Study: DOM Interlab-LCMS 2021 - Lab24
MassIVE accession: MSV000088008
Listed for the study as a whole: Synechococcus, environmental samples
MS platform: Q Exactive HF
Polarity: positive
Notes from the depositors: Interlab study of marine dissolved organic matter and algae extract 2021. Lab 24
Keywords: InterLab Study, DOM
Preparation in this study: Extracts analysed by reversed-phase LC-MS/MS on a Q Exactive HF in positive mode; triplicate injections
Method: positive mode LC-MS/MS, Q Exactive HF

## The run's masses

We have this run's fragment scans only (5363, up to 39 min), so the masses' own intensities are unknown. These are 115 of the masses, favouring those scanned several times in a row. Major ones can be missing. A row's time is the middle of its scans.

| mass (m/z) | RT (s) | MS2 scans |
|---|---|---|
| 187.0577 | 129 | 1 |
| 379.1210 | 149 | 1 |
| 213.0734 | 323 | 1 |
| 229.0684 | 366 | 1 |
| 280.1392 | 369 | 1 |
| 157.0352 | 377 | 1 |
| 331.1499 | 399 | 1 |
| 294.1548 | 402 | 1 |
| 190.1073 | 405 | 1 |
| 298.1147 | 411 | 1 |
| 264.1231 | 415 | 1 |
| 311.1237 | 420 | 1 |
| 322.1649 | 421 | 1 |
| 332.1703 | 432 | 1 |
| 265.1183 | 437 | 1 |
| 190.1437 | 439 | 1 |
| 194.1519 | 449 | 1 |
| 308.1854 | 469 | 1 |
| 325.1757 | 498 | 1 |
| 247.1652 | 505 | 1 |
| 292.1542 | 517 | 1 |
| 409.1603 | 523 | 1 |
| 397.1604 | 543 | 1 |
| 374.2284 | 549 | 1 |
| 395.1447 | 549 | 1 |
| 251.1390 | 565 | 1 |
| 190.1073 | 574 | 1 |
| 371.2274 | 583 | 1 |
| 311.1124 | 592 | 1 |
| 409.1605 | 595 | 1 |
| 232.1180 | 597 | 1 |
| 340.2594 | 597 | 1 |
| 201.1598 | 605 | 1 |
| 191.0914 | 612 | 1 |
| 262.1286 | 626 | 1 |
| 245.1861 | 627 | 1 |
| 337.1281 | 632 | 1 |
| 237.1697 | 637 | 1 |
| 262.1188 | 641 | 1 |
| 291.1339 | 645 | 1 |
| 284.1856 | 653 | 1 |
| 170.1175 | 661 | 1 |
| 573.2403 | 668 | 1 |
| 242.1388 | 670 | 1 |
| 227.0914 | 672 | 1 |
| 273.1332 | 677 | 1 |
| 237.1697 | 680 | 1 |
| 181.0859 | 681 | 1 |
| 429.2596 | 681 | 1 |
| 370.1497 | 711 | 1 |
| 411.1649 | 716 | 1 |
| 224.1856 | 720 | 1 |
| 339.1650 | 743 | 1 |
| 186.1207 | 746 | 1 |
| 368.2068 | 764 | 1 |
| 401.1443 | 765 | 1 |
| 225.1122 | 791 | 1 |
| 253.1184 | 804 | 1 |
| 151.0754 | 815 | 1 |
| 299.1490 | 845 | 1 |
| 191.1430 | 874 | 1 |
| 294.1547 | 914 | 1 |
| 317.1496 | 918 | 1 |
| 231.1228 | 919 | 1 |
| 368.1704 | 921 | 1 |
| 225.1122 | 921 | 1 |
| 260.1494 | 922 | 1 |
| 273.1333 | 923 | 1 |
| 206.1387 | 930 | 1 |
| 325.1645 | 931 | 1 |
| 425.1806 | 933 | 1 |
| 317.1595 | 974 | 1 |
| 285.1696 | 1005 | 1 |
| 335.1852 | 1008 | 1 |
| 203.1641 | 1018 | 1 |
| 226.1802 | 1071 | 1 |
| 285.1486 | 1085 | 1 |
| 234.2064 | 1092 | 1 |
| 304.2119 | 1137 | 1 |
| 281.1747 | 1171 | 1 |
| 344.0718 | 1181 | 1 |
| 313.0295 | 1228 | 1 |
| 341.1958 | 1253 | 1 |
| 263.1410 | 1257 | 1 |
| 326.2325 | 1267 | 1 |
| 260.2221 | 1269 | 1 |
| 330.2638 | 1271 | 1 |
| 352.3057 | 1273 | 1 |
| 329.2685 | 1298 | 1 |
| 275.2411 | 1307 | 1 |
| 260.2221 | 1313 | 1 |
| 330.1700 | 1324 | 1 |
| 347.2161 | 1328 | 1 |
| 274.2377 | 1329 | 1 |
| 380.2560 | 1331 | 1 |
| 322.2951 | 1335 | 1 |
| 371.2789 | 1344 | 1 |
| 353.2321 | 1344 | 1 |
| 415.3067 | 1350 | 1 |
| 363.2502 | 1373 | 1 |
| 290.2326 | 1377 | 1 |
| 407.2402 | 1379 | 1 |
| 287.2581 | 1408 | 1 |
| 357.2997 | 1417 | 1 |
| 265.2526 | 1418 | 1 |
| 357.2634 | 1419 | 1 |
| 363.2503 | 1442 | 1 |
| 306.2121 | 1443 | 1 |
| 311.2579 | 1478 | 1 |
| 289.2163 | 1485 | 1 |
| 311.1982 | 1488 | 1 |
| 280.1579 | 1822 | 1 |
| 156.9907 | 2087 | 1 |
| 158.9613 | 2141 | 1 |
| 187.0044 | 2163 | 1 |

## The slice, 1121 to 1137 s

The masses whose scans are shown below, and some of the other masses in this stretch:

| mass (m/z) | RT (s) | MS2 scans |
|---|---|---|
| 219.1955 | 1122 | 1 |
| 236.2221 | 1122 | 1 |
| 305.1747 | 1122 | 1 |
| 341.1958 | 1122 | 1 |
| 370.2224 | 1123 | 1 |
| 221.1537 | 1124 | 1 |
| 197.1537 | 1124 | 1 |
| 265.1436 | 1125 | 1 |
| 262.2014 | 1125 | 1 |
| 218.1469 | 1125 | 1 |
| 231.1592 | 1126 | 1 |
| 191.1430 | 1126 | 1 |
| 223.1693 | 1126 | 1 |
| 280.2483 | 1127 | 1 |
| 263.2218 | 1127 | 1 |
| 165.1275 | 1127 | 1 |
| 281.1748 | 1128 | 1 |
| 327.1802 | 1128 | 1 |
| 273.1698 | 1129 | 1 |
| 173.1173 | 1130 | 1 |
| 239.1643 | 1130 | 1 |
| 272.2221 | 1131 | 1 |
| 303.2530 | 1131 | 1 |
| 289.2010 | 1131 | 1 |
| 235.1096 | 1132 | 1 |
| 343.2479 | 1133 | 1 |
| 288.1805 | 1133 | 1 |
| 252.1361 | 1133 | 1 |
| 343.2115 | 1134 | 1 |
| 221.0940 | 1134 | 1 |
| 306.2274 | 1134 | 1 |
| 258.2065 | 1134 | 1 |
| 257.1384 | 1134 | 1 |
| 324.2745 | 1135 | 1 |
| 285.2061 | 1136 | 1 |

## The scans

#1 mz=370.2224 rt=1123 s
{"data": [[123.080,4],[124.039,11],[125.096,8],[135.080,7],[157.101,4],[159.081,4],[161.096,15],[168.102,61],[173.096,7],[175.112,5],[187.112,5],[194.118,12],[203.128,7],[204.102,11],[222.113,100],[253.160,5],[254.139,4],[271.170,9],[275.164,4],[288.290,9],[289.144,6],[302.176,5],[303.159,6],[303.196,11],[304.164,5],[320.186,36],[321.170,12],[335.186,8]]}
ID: Tentative composition C19H32NO6+. Confidence 0.82.
Peaks:
335.186 C19H27O5+ (H2O + NH3 lost)
321.170 C18H25O5+
320.186 C18H26NO4+
303.159 C18H23O4+
302.176 C18H24NO3+
289.144 C17H21O4+
275.164 C17H23O3+
271.170 C18H23O2+
254.139 C13H20NO4+
222.113 C12H16NO3+
203.128 C10H19O4+
194.118 C11H16NO2+
187.112 C13H15O+
175.112 C12H15O+
173.096 C12H13O+
168.102 C9H14NO2+
161.096 C11H13O+
159.081 C11H11O+
157.101 C12H13+
135.080 C9H11O+
125.096 C8H13O+
124.039 C6H6NO2+
123.080 C8H11O+

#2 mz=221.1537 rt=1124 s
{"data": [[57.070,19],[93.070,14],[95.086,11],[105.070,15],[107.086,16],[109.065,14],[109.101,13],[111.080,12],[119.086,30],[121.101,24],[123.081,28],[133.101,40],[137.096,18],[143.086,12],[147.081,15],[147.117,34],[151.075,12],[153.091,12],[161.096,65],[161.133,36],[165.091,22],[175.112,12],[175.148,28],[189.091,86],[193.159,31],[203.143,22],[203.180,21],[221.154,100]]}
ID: The ion is C14H21O2+. May be an in-source fragment. Confidence 1.00.
Peaks:
221.154 C14H21O2+ (precursor)
203.143 C14H19O+ (H2O lost)
193.159 C13H21O+ (CO lost)
175.148 C13H19+ (CH2O2 lost)
175.112 C12H15O+ (C2H6O lost)
165.091 C10H13O2+ (C4H8 lost)
161.133 C12H17+ (C2H4O2 lost)
161.096 C11H13O+ (C3H8O lost)
153.091 C9H13O2+ (C5H8 lost)
151.075 C9H11O2+ (C5H10 lost)
147.117 C11H15+ (C3H6O2 lost)
147.081 C10H11O+ (C4H10O lost)
143.086 C11H11+
137.096 C9H13O+ (C5H8O lost)
133.101 C10H13+ (C4H8O2 lost)
123.081 C8H11O+ (C6H10O lost)
121.101 C9H13+
119.086 C9H11+
111.080 C7H11O+
109.101 C8H13+
109.065 C7H9O+
107.086 C8H11+
105.070 C8H9+
95.086 C7H11+
93.070 C7H9+
57.070 C4H9+

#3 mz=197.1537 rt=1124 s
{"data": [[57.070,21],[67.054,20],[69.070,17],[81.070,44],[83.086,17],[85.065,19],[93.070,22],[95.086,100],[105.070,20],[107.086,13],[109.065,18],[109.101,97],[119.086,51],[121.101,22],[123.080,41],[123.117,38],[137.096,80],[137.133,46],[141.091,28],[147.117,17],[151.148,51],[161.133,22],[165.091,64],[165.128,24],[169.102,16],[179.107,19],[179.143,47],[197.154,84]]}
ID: The ion is C12H21O2+. Confidence 1.00.
Peaks:
197.154 C12H21O2+ (precursor)
179.143 C12H19O+ (H2O lost)
165.128 C11H17O+ (CH4O lost)
161.133 C12H17+ (2 H2O lost)
151.148 C11H19+ (CH2O2 lost)
147.117 C11H15+
141.091 C8H13O2+ (C4H8 lost)
137.133 C10H17+ (C2H4O2 lost)
137.096 C9H13O+ (C3H8O lost)
123.117 C9H15+ (C3H6O2 lost)
123.080 C8H11O+ (C4H10O lost)
121.101 C9H13+ (C3H8O2 lost)
119.086 C9H11+
109.101 C8H13+ (C4H8O2 lost)
109.065 C7H9O+ (C5H12O lost)
107.086 C8H11+ (C4H10O2 lost)
105.070 C8H9+
95.086 C7H11+
93.070 C7H9+
85.065 C5H9O+
83.086 C6H11+
81.070 C6H9+
69.070 C5H9+
67.054 C5H7+
57.070 C4H9+

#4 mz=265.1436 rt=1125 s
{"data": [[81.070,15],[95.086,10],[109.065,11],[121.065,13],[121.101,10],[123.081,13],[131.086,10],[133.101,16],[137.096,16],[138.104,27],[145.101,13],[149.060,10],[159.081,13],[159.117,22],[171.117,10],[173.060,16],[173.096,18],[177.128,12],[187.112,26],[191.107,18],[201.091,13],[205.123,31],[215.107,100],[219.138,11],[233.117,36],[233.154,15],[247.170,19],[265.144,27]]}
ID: The ion is C15H21O4+. Confidence 1.00.
Peaks:
265.144 C15H21O4+ (precursor)
233.117 C14H17O3+ (CH4O lost)
219.138 C14H19O2+ (CH2O2 lost)
215.107 C14H15O2+
205.123 C13H17O2+ (C2H4O2 lost)
201.091 C13H13O2+
191.107 C12H15O2+ (C3H6O2 lost)
187.112 C13H15O+ (C2H6O3 lost)
177.128 C12H17O+ (C3H4O3 lost)
173.096 C12H13O+ (C3H8O3 lost)
171.117 C13H15+ (C2H6O4 lost)
159.117 C12H15+
159.081 C11H11O+
149.060 C9H9O2+
145.101 C11H13+
137.096 C9H13O+
133.101 C10H13+
131.086 C10H11+
123.081 C8H11O+
121.101 C9H13+
121.065 C8H9O+
109.065 C7H9O+
95.086 C7H11+
81.070 C6H9+

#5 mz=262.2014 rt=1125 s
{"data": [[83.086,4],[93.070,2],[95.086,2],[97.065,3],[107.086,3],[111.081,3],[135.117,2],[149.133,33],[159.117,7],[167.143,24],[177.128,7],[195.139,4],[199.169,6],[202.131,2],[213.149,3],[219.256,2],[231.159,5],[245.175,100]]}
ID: Ion C13H28NO4+, likely [M+NH4]+ of C13H24O4; structure open. Confidence 0.95.
Structure candidates for C13H24O4 [M+NH4]+, most likely first:
12-methoxy-12-oxododecanoic acid, COC(=O)CCCCCCCCCCC(=O)O (0.27)
Brassylic acid, O=C(O)CCCCCCCCCCCC(=O)O (0.11)
something else (0.62)
Peaks:
245.175 C13H25O4+ (NH3 lost)
231.159 C12H23O4+ (CH5N lost)
199.169 C12H23O2+ (CH5NO2 lost)
195.139 C12H19O2+
177.128 C12H17O+
167.143 C11H19O+
159.117 C12H15+
149.133 C11H17+
83.086 C6H11+

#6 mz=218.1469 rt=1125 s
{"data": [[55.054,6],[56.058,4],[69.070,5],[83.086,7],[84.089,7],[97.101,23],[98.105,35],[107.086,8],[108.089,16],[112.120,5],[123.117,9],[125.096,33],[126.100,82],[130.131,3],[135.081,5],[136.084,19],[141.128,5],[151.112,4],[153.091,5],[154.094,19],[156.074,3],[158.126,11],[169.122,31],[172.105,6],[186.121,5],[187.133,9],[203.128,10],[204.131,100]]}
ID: The ion is C11H21O4+. The selected precursor is its M+1 isotope peak.

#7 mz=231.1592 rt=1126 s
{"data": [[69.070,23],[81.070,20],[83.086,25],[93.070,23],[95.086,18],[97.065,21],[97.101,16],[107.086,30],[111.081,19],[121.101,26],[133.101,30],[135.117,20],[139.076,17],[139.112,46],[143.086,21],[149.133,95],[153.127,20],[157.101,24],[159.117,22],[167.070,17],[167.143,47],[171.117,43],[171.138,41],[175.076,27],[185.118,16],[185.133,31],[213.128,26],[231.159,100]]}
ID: Ion C12H23O4+, likely [M+H]+ of C12H22O4; structure open. Confidence 0.98.
Peaks:
231.159 C12H23O4+ (precursor)
185.118 C10H17O3+ (C2H6O lost)
171.138 C10H19O2+ (C2H4O2 lost)
167.143 C11H19O+ (CH2O2 + H2O lost)
159.117 C12H15+
153.127 C10H17O+ (C2H6O3 lost)
149.133 C11H17+
143.086 C11H11+
139.112 C9H15O+ (C3H8O3 lost)
135.117 C10H15+
133.101 C10H13+
121.101 C9H13+
111.081 C7H11O+
107.086 C8H11+
97.101 C7H13+
97.065 C6H9O+
95.086 C7H11+
93.070 C7H9+
83.086 C6H11+
81.070 C6H9+
69.070 C5H9+

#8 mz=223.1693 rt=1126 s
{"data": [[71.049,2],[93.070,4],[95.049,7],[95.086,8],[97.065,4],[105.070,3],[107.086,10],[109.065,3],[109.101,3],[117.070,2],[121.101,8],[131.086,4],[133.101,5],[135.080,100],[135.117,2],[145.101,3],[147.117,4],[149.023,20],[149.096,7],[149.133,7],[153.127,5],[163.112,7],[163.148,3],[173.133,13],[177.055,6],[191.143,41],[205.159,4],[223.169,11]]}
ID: The ion is C14H23O2+. Confidence 1.00.
Peaks:
223.169 C14H23O2+ (precursor)
205.159 C14H21O+ (H2O lost)
191.143 C13H19O+ (CH4O lost)
173.133 C13H17+
163.112 C11H15O+ (C3H8O lost)
153.127 C10H17O+ (C4H6O lost)
149.133 C11H17+ (C3H6O2 lost)
149.096 C10H13O+ (C4H10O lost)
135.080 C9H11O+ (C5H12O lost)
133.101 C10H13+ (C4H10O2 lost)
121.101 C9H13+
107.086 C8H11+
95.086 C7H11+
95.049 C6H7O+

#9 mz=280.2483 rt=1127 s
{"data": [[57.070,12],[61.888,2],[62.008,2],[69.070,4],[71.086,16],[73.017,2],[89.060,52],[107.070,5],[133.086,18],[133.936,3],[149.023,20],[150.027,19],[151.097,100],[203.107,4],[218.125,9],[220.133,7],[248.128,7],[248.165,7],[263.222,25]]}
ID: [M+NH4]+ of C14H30O4; best candidate, uncertain: 2-[2-(2-octoxyethoxy)ethoxy]ethanol, CCCCCCCCOCCOCCOCCO. Confidence 0.56.
Structure candidates for C14H30O4 [M+NH4]+, most likely first:
2-[2-(2-octoxyethoxy)ethoxy]ethanol, CCCCCCCCOCCOCCOCCO (0.56)
2-[2-[2-(2-ethylhexoxy)ethoxy]ethoxy]ethanol, CCCCC(CC)COCCOCCOCCO (0.03)
something else (0.41)
Peaks:
263.222 C14H31O4+ (NH3 lost)
151.097 C6H15O4+
107.070 C4H11O3+
71.086 C5H11+
57.070 C4H9+

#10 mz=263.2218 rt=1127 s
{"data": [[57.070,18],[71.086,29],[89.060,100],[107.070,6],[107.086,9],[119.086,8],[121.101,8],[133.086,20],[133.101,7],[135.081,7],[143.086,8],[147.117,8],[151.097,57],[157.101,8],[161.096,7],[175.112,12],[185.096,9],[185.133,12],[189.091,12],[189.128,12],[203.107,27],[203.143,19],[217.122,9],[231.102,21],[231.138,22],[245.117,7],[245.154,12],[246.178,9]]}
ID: Elutes with scan 9, and the two masses fit one molecule, C14H30O4, as [M+NH4]+ there and [M+H]+ here. Tentatively 2-[2-(2-octoxyethoxy)ethoxy]ethanol, CCCCCCCCOCCOCCOCCO or a related isomer (C14H30O4, [M+H]+). Confidence 0.51. Class: Organooxygen compounds.
Structure candidates for C14H30O4 [M+H]+, most likely first:
2-[2-(2-octoxyethoxy)ethoxy]ethanol, CCCCCCCCOCCOCCOCCO (0.37)
something else (0.63)
Peaks:
151.097 C6H15O4+
147.117 C11H15+
133.101 C10H13+
121.101 C9H13+
119.086 C9H11+
107.086 C8H11+
107.070 C4H11O3+
71.086 C5H11+
57.070 C4H9+

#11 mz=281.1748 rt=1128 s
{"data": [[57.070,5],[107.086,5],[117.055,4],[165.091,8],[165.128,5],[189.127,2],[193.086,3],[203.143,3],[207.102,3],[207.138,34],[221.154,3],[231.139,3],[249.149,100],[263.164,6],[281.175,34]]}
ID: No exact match. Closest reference: Methyl jasmonate, CCC=CCC1C(=O)CCC1CC(=O)OC ([M+H]+ 225.1485), shifted by +56.0262 (+C3H4O). Formula C16H24O4, [M+H]+. The scaffold is a hypothesis.
Peaks:
281.175 C16H25O4+ (precursor)
263.164 C16H23O3+ (H2O lost)
249.149 C15H21O3+ (CH4O lost)
231.139 C15H19O2+
221.154 C14H21O2+ (C2H4O2 lost)
207.138 C13H19O2+ (C3H6O2 lost)
207.102 C12H15O3+ (C4H10O lost)
203.143 C14H19O+ (C2H6O3 lost)
193.086 C11H13O3+ (C5H12O lost)
189.127 C13H17O+ (C3H8O3 lost)
165.128 C11H17O+
165.091 C10H13O2+
107.086 C8H11+
57.070 C4H9+

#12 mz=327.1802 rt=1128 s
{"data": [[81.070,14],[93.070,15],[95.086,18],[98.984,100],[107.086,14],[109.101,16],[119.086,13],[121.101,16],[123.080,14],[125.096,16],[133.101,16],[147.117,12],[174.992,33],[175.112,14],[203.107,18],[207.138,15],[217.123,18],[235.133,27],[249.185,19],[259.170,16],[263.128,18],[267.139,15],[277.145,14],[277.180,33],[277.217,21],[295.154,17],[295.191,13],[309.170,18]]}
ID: Losses from the precursor: H2O to 309.170, CH4O to 295.154, C6H12O6 to 147.117. Small ions: 147.117 C11H15+, 133.101 C10H13+, 125.096 C8H13O+, 123.080 C8H11O+, 121.101 C9H13+, 119.086 C9H11+, 109.101 C8H13+, 107.086 C8H11+, 95.086 C7H11+, 93.070 C7H9+, 81.070 C6H9+.

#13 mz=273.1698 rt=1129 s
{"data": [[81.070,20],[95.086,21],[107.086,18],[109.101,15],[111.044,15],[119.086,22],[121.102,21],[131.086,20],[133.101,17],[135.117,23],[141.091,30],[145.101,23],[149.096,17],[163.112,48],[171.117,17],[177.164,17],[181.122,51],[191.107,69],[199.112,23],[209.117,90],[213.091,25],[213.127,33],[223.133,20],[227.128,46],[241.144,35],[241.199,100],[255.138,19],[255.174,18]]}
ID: Ion C14H25O5+, likely [M+H]+ of C14H24O5; structure open. Confidence 0.96.
Peaks:
241.144 C13H21O4+ (CH4O lost)
227.128 C12H19O4+ (C2H6O lost)
223.133 C13H19O3+
209.117 C12H17O3+
191.107 C12H15O2+
181.122 C11H17O2+ (C3H8O3 lost)
177.164 C13H21+ (CH4O5 lost)
171.117 C13H15+
163.112 C11H15O+
149.096 C10H13O+
145.101 C11H13+
141.091 C8H13O2+
135.117 C10H15+
133.101 C10H13+
131.086 C10H11+
121.102 C9H13+
119.086 C9H11+
111.044 C6H7O2+
109.101 C8H13+
107.086 C8H11+
95.086 C7H11+
81.070 C6H9+

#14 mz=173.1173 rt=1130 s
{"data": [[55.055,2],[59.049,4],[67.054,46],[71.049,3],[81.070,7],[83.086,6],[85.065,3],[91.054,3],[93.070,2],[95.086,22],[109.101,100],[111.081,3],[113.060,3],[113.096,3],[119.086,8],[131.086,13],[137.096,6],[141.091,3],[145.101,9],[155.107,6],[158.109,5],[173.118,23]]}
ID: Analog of FA 9:2; mass difference +18.0106, +H2O. That gives C9H17O3+. Likely change: water added: a hydrated form, or a less dehydrated ion of the same compound. The formula is firmer than the structure.
Peaks:
173.118 C9H17O3+ (precursor)
155.107 C9H15O2+ (H2O lost)
137.096 C9H13O+ (2 H2O lost)
119.086 C9H11+ (3 H2O lost)
113.096 C7H13O+ (C2H4O2 lost)
113.060 C6H9O2+ (C3H8O lost)
111.081 C7H11O+ (C2H6O2 lost)
109.101 C8H13+ (CH2O2 + H2O lost)
95.086 C7H11+ (C2H6O3 lost)
93.070 C7H9+
91.054 C7H7+
85.065 C5H9O+ (C4H8O2 lost)
83.086 C6H11+ (C3H6O3 lost)
81.070 C6H9+ (C3H8O3 lost)
71.049 C4H7O+
67.054 C5H7+
59.049 C3H7O+
55.055 C4H7+

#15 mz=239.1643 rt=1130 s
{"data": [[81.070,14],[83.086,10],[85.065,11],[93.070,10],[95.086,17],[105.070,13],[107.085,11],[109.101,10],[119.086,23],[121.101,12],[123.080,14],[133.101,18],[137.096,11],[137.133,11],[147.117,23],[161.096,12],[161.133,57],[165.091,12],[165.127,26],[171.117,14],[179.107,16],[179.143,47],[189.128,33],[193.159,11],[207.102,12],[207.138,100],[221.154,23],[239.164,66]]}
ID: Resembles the [M+H]+ spectrum of Methyl jasmonate (CCC=CCC1C(=O)CCC1CC(=O)OC, m/z 225.1485); the precursor differs by +CH2. Likely C14H22O3, observed as [M+H]+. Likely change: one more CH2 (methylated form or homolog). The formula is firmer than the structure.
Peaks:
239.164 C14H23O3+ (precursor)
221.154 C14H21O2+ (H2O lost)
207.138 C13H19O2+ (CH4O lost)
189.128 C13H17O+
179.143 C12H19O+ (C2H4O2 lost)
179.107 C11H15O2+ (C3H8O lost)
165.127 C11H17O+ (C3H6O2 lost)
165.091 C10H13O2+ (C4H10O lost)
161.133 C12H17+ (C2H6O3 lost)
147.117 C11H15+ (C3H8O3 lost)
137.133 C10H17+
137.096 C9H13O+
133.101 C10H13+
123.080 C8H11O+
121.101 C9H13+
119.086 C9H11+
109.101 C8H13+
107.085 C8H11+
105.070 C8H9+
95.086 C7H11+
93.070 C7H9+
85.065 C5H9O+
83.086 C6H11+
81.070 C6H9+

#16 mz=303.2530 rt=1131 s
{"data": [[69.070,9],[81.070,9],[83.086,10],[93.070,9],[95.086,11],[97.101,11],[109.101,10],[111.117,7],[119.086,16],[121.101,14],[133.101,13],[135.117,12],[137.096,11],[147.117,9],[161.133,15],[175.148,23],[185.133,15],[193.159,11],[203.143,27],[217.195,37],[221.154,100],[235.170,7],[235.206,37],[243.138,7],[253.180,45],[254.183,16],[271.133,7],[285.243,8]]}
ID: Ion C17H35O4+, likely [M+H]+ of C17H34O4; structure open. Some main peaks are unassigned, so the spectrum may be mixed.

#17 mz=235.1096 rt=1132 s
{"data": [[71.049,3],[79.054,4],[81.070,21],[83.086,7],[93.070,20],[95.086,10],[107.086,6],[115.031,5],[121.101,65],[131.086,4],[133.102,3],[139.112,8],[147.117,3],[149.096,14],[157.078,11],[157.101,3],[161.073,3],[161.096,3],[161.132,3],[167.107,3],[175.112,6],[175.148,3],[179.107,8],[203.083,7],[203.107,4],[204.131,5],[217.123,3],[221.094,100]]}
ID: Tentative composition C11H20ClO3+. Confidence 0.53.
Structure candidates for C11H19ClO3 [M+H]+, most likely first:
methyl 10-chloro-9-oxodecanoate, COC(=O)CCCCCCCC(=O)CCl (0.06)
methyl 10-chloro-10-oxodecanoate, COC(=O)CCCCCCCCC(=O)Cl (0.06)
something else (0.88)
Peaks:
221.094 C10H18ClO3+ (CH2 lost)
203.083 C10H16ClO2+ (CH4O lost)
157.078 C9H14Cl+ (C2H6O3 lost)
149.096 C10H13O+
139.112 C9H15O+ (C2H5ClO2 lost)
121.101 C9H13+
115.031 C6H8Cl+
107.086 C8H11+
95.086 C7H11+
93.070 C7H9+
83.086 C6H11+
81.070 C6H9+
79.054 C6H7+

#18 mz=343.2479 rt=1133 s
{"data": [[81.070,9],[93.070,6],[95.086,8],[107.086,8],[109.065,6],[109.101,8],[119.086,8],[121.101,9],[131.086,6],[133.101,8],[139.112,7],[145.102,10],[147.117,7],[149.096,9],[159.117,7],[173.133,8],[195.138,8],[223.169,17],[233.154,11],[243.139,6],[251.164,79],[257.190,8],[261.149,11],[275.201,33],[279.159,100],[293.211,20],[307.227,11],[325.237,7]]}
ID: Ion C19H35O5+, likely [M+H]+ of C19H34O5; structure open. Some main peaks are unassigned, so the spectrum may be mixed.

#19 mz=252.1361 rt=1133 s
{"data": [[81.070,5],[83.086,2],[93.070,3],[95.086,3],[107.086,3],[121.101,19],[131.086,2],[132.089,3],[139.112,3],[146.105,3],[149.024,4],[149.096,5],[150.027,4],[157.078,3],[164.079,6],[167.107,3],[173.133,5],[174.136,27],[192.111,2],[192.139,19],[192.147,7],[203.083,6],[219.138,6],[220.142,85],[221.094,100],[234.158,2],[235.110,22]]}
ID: Losses from the precursor: NH3 to 235.110, CH5N to 221.094. Small ions: 121.101 C9H13+.

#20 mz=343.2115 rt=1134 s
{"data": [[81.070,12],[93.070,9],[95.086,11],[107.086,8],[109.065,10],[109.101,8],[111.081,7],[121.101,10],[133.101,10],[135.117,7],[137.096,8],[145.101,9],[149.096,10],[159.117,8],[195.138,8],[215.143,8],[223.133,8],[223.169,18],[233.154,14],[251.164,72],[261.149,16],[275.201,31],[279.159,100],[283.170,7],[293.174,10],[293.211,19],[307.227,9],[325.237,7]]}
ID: Ion C18H31O6+, likely [M+H]+ of C18H30O6; structure open. Confidence 0.88.
Peaks:
293.174 C17H25O4+
279.159 C16H23O4+
261.149 C16H21O3+
251.164 C15H23O3+ (C3H8O3 lost)
233.154 C15H21O2+
223.169 C14H23O2+
223.133 C13H19O3+
215.143 C15H19O+
195.138 C12H19O2+
159.117 C12H15+
149.096 C10H13O+
145.101 C11H13+
137.096 C9H13O+
135.117 C10H15+
133.101 C10H13+
121.101 C9H13+
111.081 C7H11O+
109.101 C8H13+
109.065 C7H9O+
107.086 C8H11+
95.086 C7H11+
93.070 C7H9+
81.070 C6H9+

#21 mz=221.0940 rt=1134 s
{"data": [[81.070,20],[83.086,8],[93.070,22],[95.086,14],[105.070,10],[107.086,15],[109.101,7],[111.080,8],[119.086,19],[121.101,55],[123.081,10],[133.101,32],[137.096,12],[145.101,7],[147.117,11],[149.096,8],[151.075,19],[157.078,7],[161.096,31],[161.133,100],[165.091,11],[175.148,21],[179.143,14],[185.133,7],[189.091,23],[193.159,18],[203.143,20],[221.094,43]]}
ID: The ion is C11H18KO2+. Another ion of the same compound would help confirm this.

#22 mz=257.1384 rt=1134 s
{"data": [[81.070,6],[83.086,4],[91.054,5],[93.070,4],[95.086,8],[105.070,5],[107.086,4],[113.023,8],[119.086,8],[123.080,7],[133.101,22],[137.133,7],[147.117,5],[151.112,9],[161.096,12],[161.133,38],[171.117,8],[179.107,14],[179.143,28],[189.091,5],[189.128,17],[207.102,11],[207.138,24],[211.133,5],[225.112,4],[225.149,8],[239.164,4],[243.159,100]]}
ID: The ion is C13H21O5+. Another ion of the same compound would help confirm this.

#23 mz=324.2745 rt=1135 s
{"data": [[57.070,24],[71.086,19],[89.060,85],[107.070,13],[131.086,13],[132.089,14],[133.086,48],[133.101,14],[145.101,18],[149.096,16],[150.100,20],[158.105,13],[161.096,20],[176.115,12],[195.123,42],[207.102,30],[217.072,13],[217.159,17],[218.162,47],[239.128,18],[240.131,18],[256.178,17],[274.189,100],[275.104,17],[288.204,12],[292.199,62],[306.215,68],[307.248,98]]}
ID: Ion C16H38NO5+, likely [M+NH4]+ of C16H34O5; structure open. Some main peaks are unassigned, so the spectrum may be mixed.

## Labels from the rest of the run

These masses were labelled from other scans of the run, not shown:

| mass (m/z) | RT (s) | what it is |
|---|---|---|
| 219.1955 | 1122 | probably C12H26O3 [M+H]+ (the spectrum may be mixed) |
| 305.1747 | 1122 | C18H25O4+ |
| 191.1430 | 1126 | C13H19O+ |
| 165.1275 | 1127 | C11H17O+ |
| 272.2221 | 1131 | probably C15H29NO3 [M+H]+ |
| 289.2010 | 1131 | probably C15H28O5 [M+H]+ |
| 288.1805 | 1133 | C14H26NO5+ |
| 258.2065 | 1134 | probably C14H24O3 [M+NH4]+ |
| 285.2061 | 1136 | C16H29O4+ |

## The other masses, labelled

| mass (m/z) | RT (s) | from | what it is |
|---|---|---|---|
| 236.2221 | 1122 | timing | probably [M+NH4]+ of the molecule that gives 219.1955 (C12H26O3) |
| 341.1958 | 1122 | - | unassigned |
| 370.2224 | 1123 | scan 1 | tentatively C19H32NO6+ |
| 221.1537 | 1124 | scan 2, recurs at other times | C14H21O2+ (perhaps background, or a peak's tail) |
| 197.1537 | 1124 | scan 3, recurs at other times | C12H21O2+ (perhaps background, or a peak's tail) |
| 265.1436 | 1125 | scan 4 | C15H21O4+ |
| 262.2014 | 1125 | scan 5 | probably C13H24O4 [M+NH4]+ |
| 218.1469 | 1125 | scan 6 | perhaps an isotope peak of C11H21O4+ |
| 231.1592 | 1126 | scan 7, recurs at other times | probably C12H22O4 [M+H]+ (perhaps background, or a peak's tail) |
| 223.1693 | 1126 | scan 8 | C14H23O2+ |
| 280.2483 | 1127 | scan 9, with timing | probably [M+NH4]+ of the molecule that gives 263.2218 (tentatively 2-[2-(2-octoxyethoxy)ethoxy]ethanol or an isomer), usually a lab contaminant |
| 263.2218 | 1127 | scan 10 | tentatively 2-[2-(2-octoxyethoxy)ethoxy]ethanol or an isomer, C14H30O4 [M+H]+, usually a lab contaminant |
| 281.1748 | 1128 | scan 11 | probably C16H24O4 [M+H]+ |
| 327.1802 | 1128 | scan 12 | unassigned |
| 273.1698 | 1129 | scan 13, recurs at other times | probably C14H24O5 [M+H]+ (perhaps background, or a peak's tail) |
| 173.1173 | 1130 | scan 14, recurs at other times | C9H17O3+ (perhaps background, or a peak's tail) |
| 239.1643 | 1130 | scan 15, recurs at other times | probably C14H22O3 [M+H]+ (perhaps background, or a peak's tail) |
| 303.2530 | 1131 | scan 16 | probably C17H34O4 [M+H]+ (the spectrum may be mixed) |
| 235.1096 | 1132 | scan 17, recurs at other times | tentatively C11H20ClO3+ (perhaps background, or a peak's tail) |
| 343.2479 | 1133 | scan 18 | probably C19H34O5 [M+H]+ (the spectrum may be mixed) |
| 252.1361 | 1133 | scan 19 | unassigned |
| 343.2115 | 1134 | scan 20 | probably C18H30O6 [M+H]+ |
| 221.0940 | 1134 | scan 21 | probably C11H18KO2+ |
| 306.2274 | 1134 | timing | probably [M+NH4]+ of the molecule that gives 289.2010 (C15H28O5) |
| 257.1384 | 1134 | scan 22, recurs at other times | probably C13H21O5+ (perhaps background, or a peak's tail) |
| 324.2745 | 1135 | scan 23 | probably C16H34O5 [M+NH4]+ (the spectrum may be mixed) |

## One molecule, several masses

- At 1122 s, 2 masses probably come from one molecule, C12H26O3: 219.1955 [M+H]+ and 236.2221 [M+NH4]+.
- At 1127 s, 2 masses probably come from one molecule, tentatively 2-[2-(2-octoxyethoxy)ethoxy]ethanol or an isomer (C14H30O4), usually a lab contaminant: 263.2218 [M+H]+ and 280.2483 [M+NH4]+.
- At 1131 s, 2 masses probably come from one molecule, C15H28O5: 289.2010 [M+H]+ and 306.2274 [M+NH4]+.